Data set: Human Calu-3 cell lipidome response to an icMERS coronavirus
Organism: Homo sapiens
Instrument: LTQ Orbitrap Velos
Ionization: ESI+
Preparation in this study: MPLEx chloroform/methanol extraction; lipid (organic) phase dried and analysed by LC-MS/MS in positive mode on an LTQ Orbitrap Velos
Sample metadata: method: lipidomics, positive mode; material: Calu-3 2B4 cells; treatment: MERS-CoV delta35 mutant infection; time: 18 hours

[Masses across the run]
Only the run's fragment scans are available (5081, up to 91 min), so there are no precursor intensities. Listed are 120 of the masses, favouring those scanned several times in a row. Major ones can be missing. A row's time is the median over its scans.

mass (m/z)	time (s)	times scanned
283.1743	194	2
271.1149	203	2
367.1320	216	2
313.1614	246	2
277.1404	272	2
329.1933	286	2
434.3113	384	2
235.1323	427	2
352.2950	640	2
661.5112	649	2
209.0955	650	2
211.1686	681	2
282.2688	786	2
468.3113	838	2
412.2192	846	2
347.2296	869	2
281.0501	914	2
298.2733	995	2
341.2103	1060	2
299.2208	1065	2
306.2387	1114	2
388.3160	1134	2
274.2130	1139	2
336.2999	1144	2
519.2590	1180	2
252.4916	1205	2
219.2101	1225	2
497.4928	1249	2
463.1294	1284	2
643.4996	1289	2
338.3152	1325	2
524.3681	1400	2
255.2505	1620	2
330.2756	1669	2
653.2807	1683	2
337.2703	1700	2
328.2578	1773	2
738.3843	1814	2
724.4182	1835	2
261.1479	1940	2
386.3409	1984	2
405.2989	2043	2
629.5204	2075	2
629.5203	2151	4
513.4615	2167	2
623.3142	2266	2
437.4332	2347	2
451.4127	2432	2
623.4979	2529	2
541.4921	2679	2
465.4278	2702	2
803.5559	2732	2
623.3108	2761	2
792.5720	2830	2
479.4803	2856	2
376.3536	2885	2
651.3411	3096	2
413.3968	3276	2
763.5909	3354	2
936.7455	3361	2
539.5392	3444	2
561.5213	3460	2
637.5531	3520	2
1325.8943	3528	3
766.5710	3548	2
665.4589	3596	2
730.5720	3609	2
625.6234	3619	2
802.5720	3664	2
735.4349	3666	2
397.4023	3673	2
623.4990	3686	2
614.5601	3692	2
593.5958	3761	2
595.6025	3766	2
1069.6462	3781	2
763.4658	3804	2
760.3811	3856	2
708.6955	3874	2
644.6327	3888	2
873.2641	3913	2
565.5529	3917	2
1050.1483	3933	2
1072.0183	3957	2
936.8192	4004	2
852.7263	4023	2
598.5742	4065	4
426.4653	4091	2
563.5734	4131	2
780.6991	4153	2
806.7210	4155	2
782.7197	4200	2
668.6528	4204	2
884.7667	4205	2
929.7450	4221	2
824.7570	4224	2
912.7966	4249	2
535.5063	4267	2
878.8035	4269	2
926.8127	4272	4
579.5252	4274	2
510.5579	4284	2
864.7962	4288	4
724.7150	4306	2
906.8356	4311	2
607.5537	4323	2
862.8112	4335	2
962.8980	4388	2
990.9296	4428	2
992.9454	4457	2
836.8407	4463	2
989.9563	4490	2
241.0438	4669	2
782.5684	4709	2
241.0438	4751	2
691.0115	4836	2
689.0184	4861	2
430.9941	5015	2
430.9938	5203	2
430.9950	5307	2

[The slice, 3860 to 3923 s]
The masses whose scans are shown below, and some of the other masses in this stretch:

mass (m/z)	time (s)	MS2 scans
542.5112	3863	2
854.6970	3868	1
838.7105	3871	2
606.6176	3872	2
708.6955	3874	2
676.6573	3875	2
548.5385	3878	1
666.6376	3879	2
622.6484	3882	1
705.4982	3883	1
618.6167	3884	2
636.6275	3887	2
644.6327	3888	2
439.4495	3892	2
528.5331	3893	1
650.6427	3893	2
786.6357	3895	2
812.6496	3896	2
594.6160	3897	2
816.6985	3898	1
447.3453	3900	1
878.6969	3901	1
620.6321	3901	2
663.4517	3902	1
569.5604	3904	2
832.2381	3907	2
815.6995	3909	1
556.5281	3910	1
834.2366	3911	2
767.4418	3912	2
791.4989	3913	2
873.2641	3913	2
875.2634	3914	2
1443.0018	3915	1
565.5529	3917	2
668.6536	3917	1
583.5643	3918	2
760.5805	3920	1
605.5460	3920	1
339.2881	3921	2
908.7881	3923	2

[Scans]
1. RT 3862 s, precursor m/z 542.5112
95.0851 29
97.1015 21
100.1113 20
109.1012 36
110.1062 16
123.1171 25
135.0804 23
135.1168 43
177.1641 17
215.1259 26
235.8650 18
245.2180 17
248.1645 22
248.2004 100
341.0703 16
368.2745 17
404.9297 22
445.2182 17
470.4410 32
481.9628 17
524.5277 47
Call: Best ion formula, uncertain: C33H68NO4+. This scan alone may not settle the call. (p = 0.64).
Assigned peaks: m/z 95.0851 C7H11+; m/z 97.1015 C7H13+; m/z 109.1012 C8H13+; m/z 123.1171 C9H15+; m/z 135.0804 C9H11O+; m/z 135.1168 C10H15+; m/z 177.1641 C13H21+; m/z 248.2004 C16H26NO+

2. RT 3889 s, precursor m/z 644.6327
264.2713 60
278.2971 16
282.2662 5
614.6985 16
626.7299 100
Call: Composition C43H82NO2+; not identified further. This scan alone may not settle the call. Some main peaks are unassigned, so the spectrum may be mixed.

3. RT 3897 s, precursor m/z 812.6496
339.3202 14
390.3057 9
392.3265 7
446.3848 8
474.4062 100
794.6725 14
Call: Best ion formula, uncertain: C47H91NO7P+. (p = 0.50).
Assigned peaks: m/z 474.4062 C27H57NO3P+

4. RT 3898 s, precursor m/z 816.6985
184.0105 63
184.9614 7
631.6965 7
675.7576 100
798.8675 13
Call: Best ion formula, uncertain: C47H96N2O6P+. What was isolated is the M+1 isotope of that ion.

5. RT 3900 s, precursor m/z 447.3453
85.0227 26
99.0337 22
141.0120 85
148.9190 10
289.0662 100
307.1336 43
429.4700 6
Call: Best ion formula, uncertain: C28H47O4+. This scan alone may not settle the call. Some main peaks are unassigned, so the spectrum may be mixed.

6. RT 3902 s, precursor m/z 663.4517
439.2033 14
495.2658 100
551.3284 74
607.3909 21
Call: [M+H]+ of C42H63O4P; probably Tris(2,4-di-tert-butylphenyl)phosphate, CC(C)(C)c1ccc(OP(=O)(Oc2ccc(C(C)(C)C)cc2C(C)(C)C)Oc2ccc(C(C)(C)C)cc2C(C)(C)C)c(C(C)(C)C)c1 or a near isomer. (p = 0.75). Class: Organic phosphoric acids and derivatives.
Possible structures for C42H63O4P [M+H]+ (probability): 0.40 Tris(2,4-di-tert-butylphenyl)phosphate, CC(C)(C)c1ccc(OP(=O)(Oc2ccc(C(C)(C)C)cc2C(C)(C)C)Oc2ccc(C(C)(C)C)cc2C(C)(C)C)c(C(C)(C)C)c1; 0.04 tris(3,5-ditert-butylphenyl) phosphate, CC(C)(C)c1cc(OP(=O)(Oc2cc(C(C)(C)C)cc(C(C)(C)C)c2)Oc2cc(C(C)(C)C)cc(C(C)(C)C)c2)cc(C(C)(C)C)c1; 0.56 none of these
Assigned peaks: m/z 439.2033 C26H32O4P+; m/z 495.2658 C30H40O4P+; m/z 551.3284 C34H48O4P+; m/z 607.3909 C38H56O4P+ (C4H8 lost)

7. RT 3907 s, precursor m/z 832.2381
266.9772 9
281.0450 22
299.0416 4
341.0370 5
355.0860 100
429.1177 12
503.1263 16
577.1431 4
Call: Reads as siloxane background ion. This scan alone may not settle the call. (p = 0.93)

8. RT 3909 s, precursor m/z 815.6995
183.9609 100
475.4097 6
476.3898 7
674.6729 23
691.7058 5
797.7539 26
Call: Best ion formula, uncertain: C47H96N2O6P+. This scan alone may not settle the call. Some main peaks are unassigned, so the spectrum may be mixed.

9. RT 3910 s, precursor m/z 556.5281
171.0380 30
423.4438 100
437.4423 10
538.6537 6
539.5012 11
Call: Composition C34H70NO4+; not identified further. (p = 0.91)

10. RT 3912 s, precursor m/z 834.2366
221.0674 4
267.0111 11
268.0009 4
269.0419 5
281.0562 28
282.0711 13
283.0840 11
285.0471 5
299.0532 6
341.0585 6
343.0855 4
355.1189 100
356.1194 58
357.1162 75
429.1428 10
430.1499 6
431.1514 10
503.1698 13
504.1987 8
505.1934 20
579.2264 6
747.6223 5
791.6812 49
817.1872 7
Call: Reads as siloxane background ion. This scan alone may not settle the call. (p = 0.93)

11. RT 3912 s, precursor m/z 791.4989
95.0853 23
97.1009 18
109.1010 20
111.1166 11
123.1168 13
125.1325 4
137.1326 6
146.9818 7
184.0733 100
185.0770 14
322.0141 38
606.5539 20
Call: Fragments with one fitting formula: 137.1326 C10H17+, 123.1168 C9H15+, 111.1166 C8H15+, 109.1010 C8H13+, 97.1009 C7H13+, 95.0853 C7H11+.

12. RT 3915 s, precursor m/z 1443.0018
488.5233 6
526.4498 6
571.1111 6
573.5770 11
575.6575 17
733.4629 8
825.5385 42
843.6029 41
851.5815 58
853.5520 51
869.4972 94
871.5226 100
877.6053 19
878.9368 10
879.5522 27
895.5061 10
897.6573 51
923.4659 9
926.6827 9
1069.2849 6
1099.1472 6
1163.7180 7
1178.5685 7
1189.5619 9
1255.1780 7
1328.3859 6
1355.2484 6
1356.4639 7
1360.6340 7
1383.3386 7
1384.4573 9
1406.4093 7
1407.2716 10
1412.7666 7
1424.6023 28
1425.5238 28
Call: Best ion formula, uncertain: C79H146NO17P2+. Some main peaks are unassigned, so the spectrum may be mixed.

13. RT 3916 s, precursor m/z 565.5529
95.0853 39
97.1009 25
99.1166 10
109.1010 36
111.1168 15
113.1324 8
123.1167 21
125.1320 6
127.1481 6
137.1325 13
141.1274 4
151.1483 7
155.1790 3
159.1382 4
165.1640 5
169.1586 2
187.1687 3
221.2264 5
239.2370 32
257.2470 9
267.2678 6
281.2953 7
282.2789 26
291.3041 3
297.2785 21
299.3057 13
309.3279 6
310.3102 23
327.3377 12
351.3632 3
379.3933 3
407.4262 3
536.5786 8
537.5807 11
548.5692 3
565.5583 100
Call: Best ion formula, uncertain: C37H73O3+. This ion alone may not settle the call. (p = 0.59).
Assigned peaks: m/z 95.0853 C7H11+; m/z 97.1009 C7H13+; m/z 99.1166 C7H15+; m/z 109.1010 C8H13+; m/z 111.1168 C8H15+; m/z 113.1324 C8H17+; m/z 123.1167 C9H15+; m/z 125.1320 C9H17+; m/z 127.1481 C9H19+; m/z 137.1325 C10H17+; m/z 141.1274 C9H17O+; m/z 151.1483 C11H19+; m/z 155.1790 C11H23+; m/z 159.1382 C9H19O2+; m/z 165.1640 C12H21+; m/z 169.1586 C11H21O+; m/z 187.1687 C11H23O2+; m/z 221.2264 C16H29+; m/z 239.2370 C16H31O+; m/z 257.2470 C16H33O2+; m/z 267.2678 C18H35O+; m/z 291.3041 C21H39+; m/z 297.2785 C19H37O2+; m/z 351.3632 C24H47O+; m/z 379.3933 C26H51O+; m/z 407.4262 C28H55O+; m/z 565.5583 precursor

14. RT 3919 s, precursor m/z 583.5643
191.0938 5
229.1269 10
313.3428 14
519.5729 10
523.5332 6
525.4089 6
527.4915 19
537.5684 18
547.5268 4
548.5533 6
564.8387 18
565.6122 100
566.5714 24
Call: Best ion formula, uncertain: C37H75O4+. This scan alone may not settle the call.

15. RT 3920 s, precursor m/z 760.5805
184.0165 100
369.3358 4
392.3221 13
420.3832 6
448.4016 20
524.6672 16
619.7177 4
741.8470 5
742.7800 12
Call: Best ion formula, uncertain: C42H83NO8P+. This scan alone may not settle the call. (p = 0.65).
Assigned peaks: m/z 184.0165 C7H7NO3P+; m/z 369.3358 C23H45O3+; m/z 420.3832 C27H50NO2+; m/z 448.4016 C25H54NO5+

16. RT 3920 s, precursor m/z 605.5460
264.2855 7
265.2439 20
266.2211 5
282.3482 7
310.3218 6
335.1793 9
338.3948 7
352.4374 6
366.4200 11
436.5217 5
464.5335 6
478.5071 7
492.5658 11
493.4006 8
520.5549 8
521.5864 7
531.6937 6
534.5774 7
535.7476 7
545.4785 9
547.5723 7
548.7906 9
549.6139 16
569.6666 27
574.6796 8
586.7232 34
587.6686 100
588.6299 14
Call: Reads as inorganic or metal-containing ion. (p = 0.65)

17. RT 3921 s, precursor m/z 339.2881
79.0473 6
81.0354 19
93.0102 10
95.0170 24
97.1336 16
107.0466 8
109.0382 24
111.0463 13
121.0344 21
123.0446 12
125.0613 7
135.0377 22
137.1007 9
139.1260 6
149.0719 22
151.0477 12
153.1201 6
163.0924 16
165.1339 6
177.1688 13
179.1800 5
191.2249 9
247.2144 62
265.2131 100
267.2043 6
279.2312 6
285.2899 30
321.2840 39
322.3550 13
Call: Composition C21H39O3+; not identified further. This scan alone may not settle the call. Some main peaks are unassigned, so the spectrum may be mixed.

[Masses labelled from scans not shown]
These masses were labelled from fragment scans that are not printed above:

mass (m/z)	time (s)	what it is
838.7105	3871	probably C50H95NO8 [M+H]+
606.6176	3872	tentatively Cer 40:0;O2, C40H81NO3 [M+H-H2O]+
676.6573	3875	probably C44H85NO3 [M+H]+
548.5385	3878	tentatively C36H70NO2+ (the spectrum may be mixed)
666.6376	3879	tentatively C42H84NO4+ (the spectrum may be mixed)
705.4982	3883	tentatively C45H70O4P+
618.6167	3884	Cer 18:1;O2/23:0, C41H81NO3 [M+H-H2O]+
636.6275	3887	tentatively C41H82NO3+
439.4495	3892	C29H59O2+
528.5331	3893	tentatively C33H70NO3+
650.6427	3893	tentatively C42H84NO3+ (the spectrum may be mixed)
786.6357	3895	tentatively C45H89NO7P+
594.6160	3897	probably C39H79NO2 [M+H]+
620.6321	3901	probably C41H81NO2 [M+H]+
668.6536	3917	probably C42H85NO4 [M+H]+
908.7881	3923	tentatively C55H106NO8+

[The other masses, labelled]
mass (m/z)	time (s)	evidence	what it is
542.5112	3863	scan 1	tentatively C33H68NO4+
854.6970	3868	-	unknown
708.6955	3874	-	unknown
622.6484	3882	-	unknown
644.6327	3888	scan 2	probably C43H82NO2+ (the spectrum may be mixed)
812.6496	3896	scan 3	tentatively C47H91NO7P+
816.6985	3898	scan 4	perhaps an isotope peak of C47H96N2O6P+
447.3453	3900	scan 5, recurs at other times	tentatively C28H47O4+ (the spectrum may be mixed) (perhaps background, or a peak's tail)
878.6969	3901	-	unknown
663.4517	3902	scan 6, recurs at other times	likely Tris(2,4-di-tert-butylphenyl)phosphate or an isomer, C42H63O4P [M+H]+, usually a lab contaminant (perhaps background, or a peak's tail)
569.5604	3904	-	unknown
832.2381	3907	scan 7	probably a siloxane background ion
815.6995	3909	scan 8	tentatively C47H96N2O6P+ (the spectrum may be mixed)
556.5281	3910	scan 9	C34H70NO4+
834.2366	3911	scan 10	probably a siloxane background ion
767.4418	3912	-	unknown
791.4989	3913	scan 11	unknown
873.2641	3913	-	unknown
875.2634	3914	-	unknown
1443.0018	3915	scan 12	tentatively C79H146NO17P2+ (the spectrum may be mixed)
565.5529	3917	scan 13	tentatively C37H73O3+
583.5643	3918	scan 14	tentatively C37H75O4+
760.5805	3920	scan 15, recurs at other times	tentatively C42H83NO8P+ (perhaps background, or a peak's tail)
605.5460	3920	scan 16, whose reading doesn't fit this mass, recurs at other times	unknown (perhaps background, or a peak's tail)
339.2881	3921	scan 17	probably C21H39O3+ (the spectrum may be mixed)